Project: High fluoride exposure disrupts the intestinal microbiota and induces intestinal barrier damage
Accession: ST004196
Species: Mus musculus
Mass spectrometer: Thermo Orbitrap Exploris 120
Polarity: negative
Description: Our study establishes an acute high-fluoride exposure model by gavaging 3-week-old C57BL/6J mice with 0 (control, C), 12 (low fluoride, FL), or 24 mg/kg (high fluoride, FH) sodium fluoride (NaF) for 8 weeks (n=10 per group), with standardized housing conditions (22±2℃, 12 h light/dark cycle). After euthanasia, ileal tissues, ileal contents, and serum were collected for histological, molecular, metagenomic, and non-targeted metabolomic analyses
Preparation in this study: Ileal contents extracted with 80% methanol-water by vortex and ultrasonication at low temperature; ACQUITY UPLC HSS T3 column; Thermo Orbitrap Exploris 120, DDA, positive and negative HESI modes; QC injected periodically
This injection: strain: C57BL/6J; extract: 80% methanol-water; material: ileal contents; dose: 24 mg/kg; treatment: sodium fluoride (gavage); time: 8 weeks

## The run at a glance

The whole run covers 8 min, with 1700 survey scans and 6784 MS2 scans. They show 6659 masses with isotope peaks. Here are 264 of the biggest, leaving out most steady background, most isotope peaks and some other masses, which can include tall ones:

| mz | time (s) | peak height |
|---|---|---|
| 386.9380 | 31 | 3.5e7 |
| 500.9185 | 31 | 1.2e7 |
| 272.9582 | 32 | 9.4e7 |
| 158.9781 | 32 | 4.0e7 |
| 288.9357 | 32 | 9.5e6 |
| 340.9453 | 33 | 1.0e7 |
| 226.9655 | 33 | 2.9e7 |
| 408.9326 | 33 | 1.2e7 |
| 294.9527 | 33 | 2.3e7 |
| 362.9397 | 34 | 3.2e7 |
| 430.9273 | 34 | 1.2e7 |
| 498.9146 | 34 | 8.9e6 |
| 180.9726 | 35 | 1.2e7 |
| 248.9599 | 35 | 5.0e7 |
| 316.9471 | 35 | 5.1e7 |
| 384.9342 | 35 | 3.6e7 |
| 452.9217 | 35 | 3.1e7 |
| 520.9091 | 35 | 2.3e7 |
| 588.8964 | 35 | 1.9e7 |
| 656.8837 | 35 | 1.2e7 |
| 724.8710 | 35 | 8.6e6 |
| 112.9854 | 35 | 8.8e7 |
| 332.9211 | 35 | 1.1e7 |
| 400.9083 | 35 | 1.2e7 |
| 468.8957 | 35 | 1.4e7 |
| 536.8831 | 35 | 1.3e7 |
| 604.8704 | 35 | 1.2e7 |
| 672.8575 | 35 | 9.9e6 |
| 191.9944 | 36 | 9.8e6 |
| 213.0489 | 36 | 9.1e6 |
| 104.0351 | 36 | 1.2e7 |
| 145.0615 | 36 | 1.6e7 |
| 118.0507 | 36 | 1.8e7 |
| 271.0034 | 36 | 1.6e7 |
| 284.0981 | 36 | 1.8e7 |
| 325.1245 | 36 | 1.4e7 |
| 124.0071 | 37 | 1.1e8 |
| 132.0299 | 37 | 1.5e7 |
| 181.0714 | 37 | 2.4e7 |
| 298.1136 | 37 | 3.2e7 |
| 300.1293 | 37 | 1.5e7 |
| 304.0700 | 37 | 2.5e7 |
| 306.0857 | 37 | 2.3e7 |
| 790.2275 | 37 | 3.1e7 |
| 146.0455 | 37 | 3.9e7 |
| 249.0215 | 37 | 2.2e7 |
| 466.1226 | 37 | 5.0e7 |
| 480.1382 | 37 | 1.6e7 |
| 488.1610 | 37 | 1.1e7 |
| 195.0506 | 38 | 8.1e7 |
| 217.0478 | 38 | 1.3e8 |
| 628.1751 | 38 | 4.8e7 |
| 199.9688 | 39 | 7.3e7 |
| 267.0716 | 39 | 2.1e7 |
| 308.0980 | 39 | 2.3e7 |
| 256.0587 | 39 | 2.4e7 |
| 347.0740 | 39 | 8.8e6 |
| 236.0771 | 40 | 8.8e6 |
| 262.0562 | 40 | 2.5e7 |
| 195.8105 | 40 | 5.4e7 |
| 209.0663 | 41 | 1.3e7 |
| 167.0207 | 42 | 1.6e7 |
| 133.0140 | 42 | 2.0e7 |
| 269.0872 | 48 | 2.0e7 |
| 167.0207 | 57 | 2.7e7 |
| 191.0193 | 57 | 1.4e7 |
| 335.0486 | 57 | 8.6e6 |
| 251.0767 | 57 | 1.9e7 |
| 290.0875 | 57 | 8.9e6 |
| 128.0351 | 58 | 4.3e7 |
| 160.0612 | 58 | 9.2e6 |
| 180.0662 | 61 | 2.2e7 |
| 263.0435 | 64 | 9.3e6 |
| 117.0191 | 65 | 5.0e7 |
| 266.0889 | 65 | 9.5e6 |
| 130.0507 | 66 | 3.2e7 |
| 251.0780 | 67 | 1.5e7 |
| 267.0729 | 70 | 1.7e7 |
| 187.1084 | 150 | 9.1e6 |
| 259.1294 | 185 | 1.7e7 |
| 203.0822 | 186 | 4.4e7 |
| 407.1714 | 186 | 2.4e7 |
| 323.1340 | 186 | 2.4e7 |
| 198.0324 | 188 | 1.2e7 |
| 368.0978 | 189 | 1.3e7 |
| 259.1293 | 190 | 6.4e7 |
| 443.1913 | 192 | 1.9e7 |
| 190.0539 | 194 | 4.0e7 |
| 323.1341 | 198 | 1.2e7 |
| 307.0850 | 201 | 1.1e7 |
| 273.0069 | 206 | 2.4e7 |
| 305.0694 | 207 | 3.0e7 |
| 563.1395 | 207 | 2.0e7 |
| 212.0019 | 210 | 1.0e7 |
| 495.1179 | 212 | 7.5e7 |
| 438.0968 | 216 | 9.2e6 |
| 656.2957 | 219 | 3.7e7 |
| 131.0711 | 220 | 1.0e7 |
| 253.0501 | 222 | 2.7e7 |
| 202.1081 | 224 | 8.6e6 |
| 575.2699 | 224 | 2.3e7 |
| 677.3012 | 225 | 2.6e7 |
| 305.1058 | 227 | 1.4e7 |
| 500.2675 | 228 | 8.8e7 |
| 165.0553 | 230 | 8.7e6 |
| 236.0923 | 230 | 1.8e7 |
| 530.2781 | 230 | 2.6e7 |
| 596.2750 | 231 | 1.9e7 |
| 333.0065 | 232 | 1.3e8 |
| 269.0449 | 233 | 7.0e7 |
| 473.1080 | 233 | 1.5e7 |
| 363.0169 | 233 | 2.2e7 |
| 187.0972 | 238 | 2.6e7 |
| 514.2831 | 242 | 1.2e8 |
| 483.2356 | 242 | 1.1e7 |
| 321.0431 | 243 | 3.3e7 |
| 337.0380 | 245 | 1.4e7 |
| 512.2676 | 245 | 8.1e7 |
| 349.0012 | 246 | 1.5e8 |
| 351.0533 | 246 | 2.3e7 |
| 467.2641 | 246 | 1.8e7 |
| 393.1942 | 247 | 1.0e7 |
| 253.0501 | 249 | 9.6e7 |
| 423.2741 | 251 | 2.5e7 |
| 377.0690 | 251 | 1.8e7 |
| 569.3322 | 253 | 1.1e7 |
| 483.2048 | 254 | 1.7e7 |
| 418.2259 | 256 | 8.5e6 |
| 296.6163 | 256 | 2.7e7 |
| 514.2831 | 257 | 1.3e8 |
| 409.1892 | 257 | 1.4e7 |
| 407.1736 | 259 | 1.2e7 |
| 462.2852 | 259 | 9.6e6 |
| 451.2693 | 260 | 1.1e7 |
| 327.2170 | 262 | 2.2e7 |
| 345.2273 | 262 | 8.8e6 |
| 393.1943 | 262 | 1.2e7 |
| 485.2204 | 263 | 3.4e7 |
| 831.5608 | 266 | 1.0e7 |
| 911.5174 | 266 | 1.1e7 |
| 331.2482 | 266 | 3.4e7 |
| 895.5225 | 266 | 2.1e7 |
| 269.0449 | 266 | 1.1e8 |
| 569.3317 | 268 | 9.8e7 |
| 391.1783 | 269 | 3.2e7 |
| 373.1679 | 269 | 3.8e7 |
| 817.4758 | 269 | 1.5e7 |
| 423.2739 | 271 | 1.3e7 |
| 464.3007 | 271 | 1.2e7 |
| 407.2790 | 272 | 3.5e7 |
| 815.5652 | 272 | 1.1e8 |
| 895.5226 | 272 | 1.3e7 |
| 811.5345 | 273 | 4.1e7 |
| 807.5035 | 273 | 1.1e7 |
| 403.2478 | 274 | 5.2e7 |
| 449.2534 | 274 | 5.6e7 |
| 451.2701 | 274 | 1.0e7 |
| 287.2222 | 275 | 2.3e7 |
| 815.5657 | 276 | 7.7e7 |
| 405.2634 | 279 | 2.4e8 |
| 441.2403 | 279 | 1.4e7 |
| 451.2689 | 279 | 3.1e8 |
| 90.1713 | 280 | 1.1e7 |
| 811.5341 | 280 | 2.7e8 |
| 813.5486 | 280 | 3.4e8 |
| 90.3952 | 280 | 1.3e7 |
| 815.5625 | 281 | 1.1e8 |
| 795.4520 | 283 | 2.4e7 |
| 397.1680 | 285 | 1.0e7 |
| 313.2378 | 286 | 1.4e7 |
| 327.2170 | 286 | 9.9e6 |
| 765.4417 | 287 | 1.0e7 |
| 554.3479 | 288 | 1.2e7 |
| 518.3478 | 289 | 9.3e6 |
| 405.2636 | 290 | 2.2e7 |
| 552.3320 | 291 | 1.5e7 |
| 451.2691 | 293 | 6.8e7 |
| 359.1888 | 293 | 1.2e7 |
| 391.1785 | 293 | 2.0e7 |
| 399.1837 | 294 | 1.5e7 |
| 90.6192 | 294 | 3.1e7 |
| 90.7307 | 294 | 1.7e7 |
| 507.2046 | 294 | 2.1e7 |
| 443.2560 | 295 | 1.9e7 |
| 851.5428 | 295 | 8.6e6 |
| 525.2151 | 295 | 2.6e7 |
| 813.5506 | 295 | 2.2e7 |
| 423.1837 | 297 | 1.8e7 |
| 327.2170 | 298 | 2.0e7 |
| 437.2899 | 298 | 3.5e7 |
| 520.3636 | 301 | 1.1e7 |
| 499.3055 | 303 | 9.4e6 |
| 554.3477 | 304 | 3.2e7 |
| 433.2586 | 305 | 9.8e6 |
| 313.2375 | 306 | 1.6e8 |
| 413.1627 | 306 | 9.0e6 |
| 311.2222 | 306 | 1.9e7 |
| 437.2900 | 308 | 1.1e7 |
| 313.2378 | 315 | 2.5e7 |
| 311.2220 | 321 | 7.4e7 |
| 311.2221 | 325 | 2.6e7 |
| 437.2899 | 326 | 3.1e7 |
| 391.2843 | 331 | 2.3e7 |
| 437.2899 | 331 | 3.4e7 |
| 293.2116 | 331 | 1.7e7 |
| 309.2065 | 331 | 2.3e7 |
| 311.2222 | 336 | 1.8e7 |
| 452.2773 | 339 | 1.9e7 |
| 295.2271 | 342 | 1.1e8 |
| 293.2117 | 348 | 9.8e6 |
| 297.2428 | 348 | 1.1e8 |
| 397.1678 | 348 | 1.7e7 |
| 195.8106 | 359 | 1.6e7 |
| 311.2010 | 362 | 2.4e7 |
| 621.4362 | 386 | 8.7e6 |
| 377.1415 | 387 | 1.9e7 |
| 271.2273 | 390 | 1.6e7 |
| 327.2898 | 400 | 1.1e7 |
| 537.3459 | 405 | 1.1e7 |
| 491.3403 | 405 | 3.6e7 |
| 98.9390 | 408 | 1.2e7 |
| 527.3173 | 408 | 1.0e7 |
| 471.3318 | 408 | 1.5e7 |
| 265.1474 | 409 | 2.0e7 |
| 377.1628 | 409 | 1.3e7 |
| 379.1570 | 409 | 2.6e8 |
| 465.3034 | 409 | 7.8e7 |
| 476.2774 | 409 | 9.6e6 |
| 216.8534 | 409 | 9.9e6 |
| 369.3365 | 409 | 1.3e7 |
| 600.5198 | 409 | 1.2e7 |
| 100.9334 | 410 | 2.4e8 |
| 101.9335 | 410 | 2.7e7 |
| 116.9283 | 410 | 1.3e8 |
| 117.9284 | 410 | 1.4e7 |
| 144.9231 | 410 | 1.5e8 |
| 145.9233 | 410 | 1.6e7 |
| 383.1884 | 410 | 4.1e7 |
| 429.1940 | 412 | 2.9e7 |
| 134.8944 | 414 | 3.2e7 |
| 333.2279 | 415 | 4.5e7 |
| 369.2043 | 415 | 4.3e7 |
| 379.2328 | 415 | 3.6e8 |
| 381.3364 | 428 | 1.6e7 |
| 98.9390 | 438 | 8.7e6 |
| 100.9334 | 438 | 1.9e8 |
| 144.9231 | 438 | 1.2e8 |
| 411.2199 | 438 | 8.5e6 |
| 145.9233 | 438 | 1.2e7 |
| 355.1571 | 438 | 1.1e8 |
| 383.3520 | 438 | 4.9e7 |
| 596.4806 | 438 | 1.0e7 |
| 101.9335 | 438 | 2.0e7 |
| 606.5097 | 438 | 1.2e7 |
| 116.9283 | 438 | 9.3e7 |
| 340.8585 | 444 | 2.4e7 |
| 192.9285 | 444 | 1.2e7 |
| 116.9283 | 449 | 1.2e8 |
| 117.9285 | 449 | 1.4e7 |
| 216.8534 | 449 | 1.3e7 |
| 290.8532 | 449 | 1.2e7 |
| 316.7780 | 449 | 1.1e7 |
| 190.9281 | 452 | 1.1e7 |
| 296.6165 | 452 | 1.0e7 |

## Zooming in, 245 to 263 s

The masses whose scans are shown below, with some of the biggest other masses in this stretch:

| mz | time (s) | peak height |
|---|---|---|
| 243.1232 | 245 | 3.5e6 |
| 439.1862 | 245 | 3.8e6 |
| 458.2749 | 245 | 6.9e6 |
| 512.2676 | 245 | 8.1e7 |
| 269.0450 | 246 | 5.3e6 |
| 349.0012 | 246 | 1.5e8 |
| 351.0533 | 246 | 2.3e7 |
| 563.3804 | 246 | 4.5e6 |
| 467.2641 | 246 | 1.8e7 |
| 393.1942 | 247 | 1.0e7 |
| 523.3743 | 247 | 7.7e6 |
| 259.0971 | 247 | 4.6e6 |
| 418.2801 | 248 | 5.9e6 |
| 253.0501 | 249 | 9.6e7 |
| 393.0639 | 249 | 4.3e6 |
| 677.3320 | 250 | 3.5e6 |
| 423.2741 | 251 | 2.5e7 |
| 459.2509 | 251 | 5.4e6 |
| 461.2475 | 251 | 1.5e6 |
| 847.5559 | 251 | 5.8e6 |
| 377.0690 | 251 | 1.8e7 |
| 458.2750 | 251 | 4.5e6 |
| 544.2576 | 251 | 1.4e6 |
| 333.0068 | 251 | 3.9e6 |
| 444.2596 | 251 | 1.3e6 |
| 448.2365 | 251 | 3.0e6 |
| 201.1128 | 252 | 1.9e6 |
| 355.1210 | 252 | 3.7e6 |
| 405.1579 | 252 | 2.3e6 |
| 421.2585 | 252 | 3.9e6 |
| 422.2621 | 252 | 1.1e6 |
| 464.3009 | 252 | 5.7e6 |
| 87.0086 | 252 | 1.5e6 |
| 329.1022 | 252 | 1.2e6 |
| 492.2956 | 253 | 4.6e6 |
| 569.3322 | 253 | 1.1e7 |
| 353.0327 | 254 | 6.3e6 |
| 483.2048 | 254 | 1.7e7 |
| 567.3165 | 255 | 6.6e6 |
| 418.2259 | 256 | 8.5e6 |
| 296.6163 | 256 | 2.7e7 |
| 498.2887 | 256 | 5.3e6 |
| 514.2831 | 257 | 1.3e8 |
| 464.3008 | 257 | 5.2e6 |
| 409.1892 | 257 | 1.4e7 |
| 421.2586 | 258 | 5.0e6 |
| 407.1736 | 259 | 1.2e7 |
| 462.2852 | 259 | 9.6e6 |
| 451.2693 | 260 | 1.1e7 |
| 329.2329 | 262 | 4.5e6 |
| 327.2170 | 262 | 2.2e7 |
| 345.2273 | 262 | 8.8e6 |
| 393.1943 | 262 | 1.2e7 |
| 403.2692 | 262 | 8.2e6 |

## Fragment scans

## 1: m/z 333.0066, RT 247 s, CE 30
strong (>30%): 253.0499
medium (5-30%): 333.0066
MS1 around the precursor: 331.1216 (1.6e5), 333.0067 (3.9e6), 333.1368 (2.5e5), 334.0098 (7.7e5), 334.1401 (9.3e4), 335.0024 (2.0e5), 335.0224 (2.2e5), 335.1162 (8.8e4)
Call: Ion C15H9O7S-, likely [M-H]- of C15H10O7S; structure open. Estimated probability 0.99.
Fragment ions: m/z 333.0066 C15H9O7S- precursor; m/z 253.0499 C15H9O4-
Structure candidates for C15H10O7S [M-H]-, most likely first: Daidzein 4'-sulfate, O=c1c(-c2ccc(OS(=O)(=O)O)cc2)coc2cc(O)ccc12 10%; [3-(4-hydroxyphenyl)-4-oxochromen-7-yl] hydrogen sulfate, O=c1c(-c2ccc(O)cc2)coc2cc(OS(=O)(=O)O)ccc12 3%; not listed 87%

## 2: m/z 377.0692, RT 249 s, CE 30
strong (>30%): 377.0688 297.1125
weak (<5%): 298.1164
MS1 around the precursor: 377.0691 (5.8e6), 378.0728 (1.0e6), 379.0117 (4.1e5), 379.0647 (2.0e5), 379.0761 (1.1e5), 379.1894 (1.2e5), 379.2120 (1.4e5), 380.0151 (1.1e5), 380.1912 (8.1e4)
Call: Ion C18H17O7S-, likely [M-H]- of C18H18O7S; structure open. Estimated probability 0.96.
Fragment ions: m/z 377.0688 C18H17O7S- precursor; m/z 297.1125 C18H17O4-

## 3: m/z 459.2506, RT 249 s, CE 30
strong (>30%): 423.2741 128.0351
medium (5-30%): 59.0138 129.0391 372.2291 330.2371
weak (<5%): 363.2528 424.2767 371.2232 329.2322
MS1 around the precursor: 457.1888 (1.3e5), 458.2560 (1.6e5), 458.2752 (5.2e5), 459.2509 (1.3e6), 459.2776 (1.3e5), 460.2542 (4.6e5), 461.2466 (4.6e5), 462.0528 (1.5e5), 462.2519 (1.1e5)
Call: Ion formula C24H40ClO6-; adduct and structure open. This ion alone may not settle the call. Estimated probability 0.97.
Fragment ions: m/z 423.2741 C24H39O6-; m/z 363.2528 C22H35O4-; m/z 59.0138 C2H3O2-

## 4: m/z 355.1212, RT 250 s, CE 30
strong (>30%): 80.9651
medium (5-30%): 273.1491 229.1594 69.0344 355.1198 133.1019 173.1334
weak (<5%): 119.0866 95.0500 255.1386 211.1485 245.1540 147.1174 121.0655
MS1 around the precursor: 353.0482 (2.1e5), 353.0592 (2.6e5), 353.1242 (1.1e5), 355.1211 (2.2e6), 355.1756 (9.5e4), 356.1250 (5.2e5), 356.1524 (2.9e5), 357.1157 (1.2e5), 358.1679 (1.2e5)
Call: Formula only (level 4): C17H24O6S, [M-H]-.
Fragment ions: m/z 355.1198 C17H23O6S- precursor; m/z 273.1491 C17H21O3-; m/z 229.1594 C16H21O-; m/z 173.1334 C13H17-; m/z 133.1019 C10H13-; m/z 119.0866 C9H11-; m/z 95.0500 C6H7O-; m/z 80.9651 HO3S-; m/z 69.0344 C4H5O-

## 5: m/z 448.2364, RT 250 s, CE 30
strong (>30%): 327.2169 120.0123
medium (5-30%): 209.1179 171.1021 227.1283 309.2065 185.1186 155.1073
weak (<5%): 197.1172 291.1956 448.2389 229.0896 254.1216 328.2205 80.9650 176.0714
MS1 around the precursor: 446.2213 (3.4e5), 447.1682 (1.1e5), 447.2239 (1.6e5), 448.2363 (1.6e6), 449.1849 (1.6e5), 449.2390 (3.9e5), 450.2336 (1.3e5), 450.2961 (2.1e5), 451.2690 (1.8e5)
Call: Ion formula C21H38NO7S-; adduct and structure open. Estimated probability 1.00.
Fragment ions: m/z 448.2389 C21H38NO7S- precursor; m/z 327.2169 C18H31O5-; m/z 309.2065 C18H29O4-; m/z 227.1283 C12H19O4-; m/z 209.1179 C12H17O3-; m/z 197.1172 C11H17O3-; m/z 185.1186 C10H17O3-; m/z 171.1021 C9H15O3-; m/z 155.1073 C9H15O2-; m/z 120.0123 C3H6NO2S-

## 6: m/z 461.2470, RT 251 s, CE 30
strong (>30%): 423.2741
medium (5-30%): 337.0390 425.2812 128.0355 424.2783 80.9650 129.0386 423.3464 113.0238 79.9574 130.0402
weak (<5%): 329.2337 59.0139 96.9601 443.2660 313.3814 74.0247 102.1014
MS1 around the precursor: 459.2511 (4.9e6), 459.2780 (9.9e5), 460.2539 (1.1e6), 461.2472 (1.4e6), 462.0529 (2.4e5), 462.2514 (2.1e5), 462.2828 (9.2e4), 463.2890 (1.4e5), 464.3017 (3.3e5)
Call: Ion formula probably C24H40ClO6-. What was isolated is the M+2 isotope of that ion. Estimated probability 0.71.

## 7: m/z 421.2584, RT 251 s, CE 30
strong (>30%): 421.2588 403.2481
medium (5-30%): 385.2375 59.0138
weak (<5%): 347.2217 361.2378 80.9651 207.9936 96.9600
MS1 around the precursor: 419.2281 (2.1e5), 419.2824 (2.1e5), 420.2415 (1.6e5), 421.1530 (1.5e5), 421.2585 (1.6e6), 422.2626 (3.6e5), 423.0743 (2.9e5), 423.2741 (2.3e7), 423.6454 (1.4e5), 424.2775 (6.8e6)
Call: Ion formula C24H37O6-; adduct and structure open. Estimated probability 0.99.
Fragment ions: m/z 421.2588 C24H37O6- precursor; m/z 403.2481 C24H35O5-; m/z 385.2375 C24H33O4-; m/z 361.2378 C22H33O4-; m/z 347.2217 C21H31O4-; m/z 59.0138 C2H3O2-

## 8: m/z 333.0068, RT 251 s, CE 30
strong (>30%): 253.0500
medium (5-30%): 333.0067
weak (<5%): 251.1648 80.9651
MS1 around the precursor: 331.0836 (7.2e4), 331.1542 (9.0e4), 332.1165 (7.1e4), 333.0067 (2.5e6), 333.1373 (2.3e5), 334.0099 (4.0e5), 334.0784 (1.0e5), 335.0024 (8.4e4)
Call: Ion C15H9O7S-, likely [M-H]- of C15H10O7S; structure open. Estimated probability 0.99.
Fragment ions: m/z 333.0067 C15H9O7S- precursor; m/z 253.0500 C15H9O4-
Structure candidates for C15H10O7S [M-H]-, most likely first: Daidzein 4'-sulfate, O=c1c(-c2ccc(OS(=O)(=O)O)cc2)coc2cc(O)ccc12 10%; [3-(4-hydroxyphenyl)-4-oxochromen-7-yl] hydrogen sulfate, O=c1c(-c2ccc(O)cc2)coc2cc(OS(=O)(=O)O)ccc12 3%; not listed 87%

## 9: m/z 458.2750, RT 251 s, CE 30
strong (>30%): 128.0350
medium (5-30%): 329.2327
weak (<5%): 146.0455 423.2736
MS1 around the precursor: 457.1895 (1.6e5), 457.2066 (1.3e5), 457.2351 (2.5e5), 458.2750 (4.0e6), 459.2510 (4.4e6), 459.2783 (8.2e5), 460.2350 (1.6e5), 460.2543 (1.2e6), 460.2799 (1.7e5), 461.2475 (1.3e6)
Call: Ion C23H40NO8-, likely [M-H]- of C23H41NO8; structure open. Estimated probability 0.85.
Fragment ions: m/z 329.2327 C18H33O5-; m/z 128.0350 C5H6NO3-

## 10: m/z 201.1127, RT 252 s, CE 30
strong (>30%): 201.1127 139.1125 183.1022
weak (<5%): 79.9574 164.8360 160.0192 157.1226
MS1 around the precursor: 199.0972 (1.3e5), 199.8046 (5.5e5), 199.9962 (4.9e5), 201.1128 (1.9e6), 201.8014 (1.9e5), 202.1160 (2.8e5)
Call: Ion formula C10H17O4-; adduct and structure open. Estimated probability 1.00. Class: Fatty Acyls. Possibly formed in the source.
Fragment ions: m/z 201.1127 C10H17O4- precursor; m/z 183.1022 C10H15O3-; m/z 139.1125 C9H15O-

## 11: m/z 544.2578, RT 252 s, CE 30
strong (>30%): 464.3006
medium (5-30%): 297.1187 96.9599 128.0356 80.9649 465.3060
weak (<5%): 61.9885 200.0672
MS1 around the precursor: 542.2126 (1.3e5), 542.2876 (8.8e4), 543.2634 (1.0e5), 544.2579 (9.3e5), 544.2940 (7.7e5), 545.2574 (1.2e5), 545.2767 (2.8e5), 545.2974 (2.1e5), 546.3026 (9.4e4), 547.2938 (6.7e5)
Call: Ion C26H42NO9S-, likely [M-H]- of C26H43NO9S; structure open. Estimated probability 0.98. Class: Steroids and steroid derivatives.
Fragment ions: m/z 464.3006 C26H42NO6-; m/z 297.1187 C11H21O9-; m/z 128.0356 C5H6NO3-; m/z 96.9599 HO4S-; m/z 80.9649 HO3S-

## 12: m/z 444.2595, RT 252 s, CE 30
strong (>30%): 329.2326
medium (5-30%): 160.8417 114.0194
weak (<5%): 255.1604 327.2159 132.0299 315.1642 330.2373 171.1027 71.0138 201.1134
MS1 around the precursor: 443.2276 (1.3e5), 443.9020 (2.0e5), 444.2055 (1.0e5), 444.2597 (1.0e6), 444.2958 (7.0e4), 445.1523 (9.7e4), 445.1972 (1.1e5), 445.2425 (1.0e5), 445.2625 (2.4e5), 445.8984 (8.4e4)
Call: Ion formula C24H40ClO5-; adduct and structure open. Estimated probability 0.96. Class: Steroids and steroid derivatives. What was isolated is the M+1 isotope of that ion.

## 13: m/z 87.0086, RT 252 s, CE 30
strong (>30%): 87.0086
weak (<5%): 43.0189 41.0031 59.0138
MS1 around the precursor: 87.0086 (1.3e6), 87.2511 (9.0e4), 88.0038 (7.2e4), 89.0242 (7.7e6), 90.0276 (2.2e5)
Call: Ion formula C3H3O3-; adduct and structure open. Estimated probability 1.00.
Fragment ions: m/z 87.0086 C3H3O3- precursor; m/z 59.0138 C2H3O2-; m/z 43.0189 C2H3O-; m/z 41.0031 C2HO-

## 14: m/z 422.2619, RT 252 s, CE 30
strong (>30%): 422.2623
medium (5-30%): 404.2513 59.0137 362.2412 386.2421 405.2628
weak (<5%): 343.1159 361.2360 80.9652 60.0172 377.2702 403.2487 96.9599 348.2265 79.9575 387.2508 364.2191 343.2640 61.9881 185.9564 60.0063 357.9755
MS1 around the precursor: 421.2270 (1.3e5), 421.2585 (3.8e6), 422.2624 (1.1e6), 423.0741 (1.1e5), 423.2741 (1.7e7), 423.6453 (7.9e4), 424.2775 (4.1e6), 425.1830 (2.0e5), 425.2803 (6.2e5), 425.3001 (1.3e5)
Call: Ion formula C24H37O6-; adduct and structure open. What was isolated is the M+1 isotope of that ion.

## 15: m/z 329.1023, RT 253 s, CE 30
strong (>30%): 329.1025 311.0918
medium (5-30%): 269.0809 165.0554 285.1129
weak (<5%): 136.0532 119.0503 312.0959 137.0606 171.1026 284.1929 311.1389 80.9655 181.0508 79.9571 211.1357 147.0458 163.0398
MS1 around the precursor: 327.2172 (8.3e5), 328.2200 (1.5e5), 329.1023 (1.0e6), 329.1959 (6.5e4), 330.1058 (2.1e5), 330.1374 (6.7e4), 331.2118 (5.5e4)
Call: Ion formula C18H17O6-; adduct and structure open. Estimated probability 1.00.
Fragment ions: m/z 329.1025 C18H17O6- precursor; m/z 311.0918 C18H15O5-; m/z 285.1129 C17H17O4-; m/z 269.0809 C16H13O4-; m/z 165.0554 C9H9O3-; m/z 119.0503 C8H7O-

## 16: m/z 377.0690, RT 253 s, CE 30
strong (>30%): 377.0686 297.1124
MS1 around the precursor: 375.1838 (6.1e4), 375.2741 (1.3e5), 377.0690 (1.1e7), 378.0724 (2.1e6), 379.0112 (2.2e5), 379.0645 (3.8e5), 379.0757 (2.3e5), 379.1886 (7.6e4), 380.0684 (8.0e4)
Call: Ion C18H17O7S-, likely [M-H]- of C18H18O7S; structure open. Estimated probability 0.96.
Fragment ions: m/z 377.0686 C18H17O7S- precursor; m/z 297.1124 C18H17O4-

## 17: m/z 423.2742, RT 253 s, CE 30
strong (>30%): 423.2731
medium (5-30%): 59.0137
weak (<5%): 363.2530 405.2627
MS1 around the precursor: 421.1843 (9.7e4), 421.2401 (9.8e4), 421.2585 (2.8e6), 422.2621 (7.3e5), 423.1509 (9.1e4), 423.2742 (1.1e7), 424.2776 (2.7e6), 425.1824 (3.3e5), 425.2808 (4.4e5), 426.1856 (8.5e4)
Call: Comes out with scan 3, and together they fit one molecule, C24H40O6, as [M+Cl]- there and [M-H]- here. So this ion is probably C24H39O6-.
Fragment ions: m/z 423.2731 C24H39O6- precursor; m/z 405.2627 C24H37O5-; m/z 363.2530 C22H35O4-; m/z 59.0137 C2H3O2-

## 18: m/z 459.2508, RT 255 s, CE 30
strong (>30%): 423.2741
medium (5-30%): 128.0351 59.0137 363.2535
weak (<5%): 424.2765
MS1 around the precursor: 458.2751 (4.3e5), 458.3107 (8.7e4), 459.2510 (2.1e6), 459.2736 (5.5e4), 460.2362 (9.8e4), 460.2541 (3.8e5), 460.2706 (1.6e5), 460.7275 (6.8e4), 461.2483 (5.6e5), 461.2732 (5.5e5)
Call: Ion formula C24H40ClO6-; adduct and structure open. This ion alone may not settle the call. Estimated probability 0.97.
Fragment ions: m/z 423.2741 C24H39O6-; m/z 363.2535 C22H35O4-; m/z 59.0137 C2H3O2-

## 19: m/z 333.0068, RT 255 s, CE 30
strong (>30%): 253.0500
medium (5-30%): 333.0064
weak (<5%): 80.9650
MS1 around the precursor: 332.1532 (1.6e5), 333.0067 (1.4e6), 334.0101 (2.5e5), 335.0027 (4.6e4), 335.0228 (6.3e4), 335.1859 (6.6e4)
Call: Ion C15H9O7S-, likely [M-H]- of C15H10O7S; structure open. Estimated probability 0.99.
Fragment ions: m/z 333.0064 C15H9O7S- precursor; m/z 253.0500 C15H9O4-
Structure candidates for C15H10O7S [M-H]-, most likely first: Daidzein 4'-sulfate, O=c1c(-c2ccc(OS(=O)(=O)O)cc2)coc2cc(O)ccc12 10%; [3-(4-hydroxyphenyl)-4-oxochromen-7-yl] hydrogen sulfate, O=c1c(-c2ccc(O)cc2)coc2cc(OS(=O)(=O)O)ccc12 3%; not listed 87%

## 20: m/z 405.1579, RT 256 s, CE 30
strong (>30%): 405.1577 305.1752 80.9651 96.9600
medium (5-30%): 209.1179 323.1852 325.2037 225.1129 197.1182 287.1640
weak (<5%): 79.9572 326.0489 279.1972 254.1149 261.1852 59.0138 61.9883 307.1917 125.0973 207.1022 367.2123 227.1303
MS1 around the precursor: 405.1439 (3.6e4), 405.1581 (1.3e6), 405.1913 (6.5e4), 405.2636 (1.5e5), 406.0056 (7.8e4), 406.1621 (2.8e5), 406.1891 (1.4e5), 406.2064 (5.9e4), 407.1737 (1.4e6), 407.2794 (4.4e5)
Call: Ion formula probably C18H29O8S-. Estimated probability 0.51.
Fragment ions: m/z 405.1577 C18H29O8S- precursor; m/z 323.1852 C18H27O5-; m/z 305.1752 C18H25O4-; m/z 261.1852 C17H25O2-; m/z 225.1129 C12H17O4-; m/z 209.1179 C12H17O3-; m/z 197.1182 C11H17O3-; m/z 96.9600 HO4S-; m/z 80.9651 HO3S-

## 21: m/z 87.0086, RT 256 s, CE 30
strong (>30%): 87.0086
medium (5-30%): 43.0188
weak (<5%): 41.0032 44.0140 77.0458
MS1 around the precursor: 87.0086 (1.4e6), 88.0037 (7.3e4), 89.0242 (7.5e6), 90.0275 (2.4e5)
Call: Ion formula C3H3O3-; adduct and structure open. Estimated probability 1.00.
Fragment ions: m/z 87.0086 C3H3O3- precursor; m/z 43.0188 C2H3O-; m/z 41.0032 C2HO-

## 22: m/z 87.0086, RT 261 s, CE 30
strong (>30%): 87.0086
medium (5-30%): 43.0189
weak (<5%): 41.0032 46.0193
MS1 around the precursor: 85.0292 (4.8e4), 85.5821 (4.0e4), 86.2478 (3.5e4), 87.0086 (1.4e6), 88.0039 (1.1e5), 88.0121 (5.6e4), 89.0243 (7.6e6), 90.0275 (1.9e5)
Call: Ion formula C3H3O3-; adduct and structure open. Estimated probability 1.00.
Fragment ions: m/z 87.0086 C3H3O3- precursor; m/z 43.0189 C2H3O-; m/z 41.0032 C2HO-

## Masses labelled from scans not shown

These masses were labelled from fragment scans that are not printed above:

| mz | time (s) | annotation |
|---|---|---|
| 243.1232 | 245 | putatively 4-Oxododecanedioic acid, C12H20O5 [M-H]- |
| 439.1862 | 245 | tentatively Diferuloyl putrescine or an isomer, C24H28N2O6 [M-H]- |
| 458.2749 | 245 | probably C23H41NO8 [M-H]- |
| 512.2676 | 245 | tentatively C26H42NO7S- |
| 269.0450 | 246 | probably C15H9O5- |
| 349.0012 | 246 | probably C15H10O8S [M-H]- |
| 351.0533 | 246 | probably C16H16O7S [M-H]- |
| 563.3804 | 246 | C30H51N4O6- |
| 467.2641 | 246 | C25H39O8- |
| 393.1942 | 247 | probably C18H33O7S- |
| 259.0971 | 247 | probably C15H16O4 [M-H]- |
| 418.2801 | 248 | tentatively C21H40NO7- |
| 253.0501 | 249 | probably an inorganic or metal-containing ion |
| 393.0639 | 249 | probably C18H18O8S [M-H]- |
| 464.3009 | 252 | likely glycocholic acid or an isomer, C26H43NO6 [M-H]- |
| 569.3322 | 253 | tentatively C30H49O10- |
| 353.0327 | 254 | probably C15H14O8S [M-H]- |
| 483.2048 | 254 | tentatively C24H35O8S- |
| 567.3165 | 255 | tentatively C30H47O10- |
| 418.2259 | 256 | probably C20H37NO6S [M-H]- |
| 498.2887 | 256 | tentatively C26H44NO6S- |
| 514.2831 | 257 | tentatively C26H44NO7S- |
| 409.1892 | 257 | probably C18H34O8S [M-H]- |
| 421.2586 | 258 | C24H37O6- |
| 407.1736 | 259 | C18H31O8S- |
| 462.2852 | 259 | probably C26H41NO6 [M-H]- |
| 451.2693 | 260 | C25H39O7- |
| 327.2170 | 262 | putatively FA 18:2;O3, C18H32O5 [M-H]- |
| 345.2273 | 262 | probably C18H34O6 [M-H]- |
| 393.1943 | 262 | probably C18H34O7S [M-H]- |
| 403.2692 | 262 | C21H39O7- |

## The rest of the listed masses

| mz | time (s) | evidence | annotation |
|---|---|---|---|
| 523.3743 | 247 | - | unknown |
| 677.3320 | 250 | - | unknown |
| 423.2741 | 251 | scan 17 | C24H39O6-, which with 459.2509 and 847.5559 fits [M-H]- of C24H40O6 |
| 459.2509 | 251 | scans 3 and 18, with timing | probably [M+Cl]- of the molecule that gives 423.2741 (C24H40O6) |
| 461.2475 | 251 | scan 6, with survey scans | probably an isotope peak of 459.2509 |
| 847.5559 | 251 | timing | probably [2M-H]- of the molecule that gives 423.2741 (C24H40O6) |
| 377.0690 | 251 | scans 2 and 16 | probably C18H18O7S [M-H]- |
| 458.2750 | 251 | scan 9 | probably C23H41NO8 [M-H]- |
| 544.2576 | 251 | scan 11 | probably C26H43NO9S [M-H]- |
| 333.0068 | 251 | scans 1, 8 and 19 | probably C15H10O7S [M-H]- |
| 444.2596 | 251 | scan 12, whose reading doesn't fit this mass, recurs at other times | unknown (perhaps background, or a peak's tail) |
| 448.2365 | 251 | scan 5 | C21H38NO7S- |
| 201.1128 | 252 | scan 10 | C10H17O4- |
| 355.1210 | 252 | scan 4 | probably C17H24O6S [M-H]- |
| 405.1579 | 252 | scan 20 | tentatively C18H29O8S- |
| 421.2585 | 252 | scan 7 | C24H37O6- |
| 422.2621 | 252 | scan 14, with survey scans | probably an isotope peak of 421.2585 |
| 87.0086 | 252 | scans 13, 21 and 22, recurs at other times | C3H3O3- (perhaps background, or a peak's tail) |
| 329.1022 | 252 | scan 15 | C18H17O6- |
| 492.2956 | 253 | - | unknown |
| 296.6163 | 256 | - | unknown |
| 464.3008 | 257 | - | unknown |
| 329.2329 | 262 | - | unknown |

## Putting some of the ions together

- At 251 s, 3 masses probably come from one molecule, C24H40O6: 423.2741 [M-H]-, 459.2509 [M+Cl]- and 847.5559 [2M-H]-.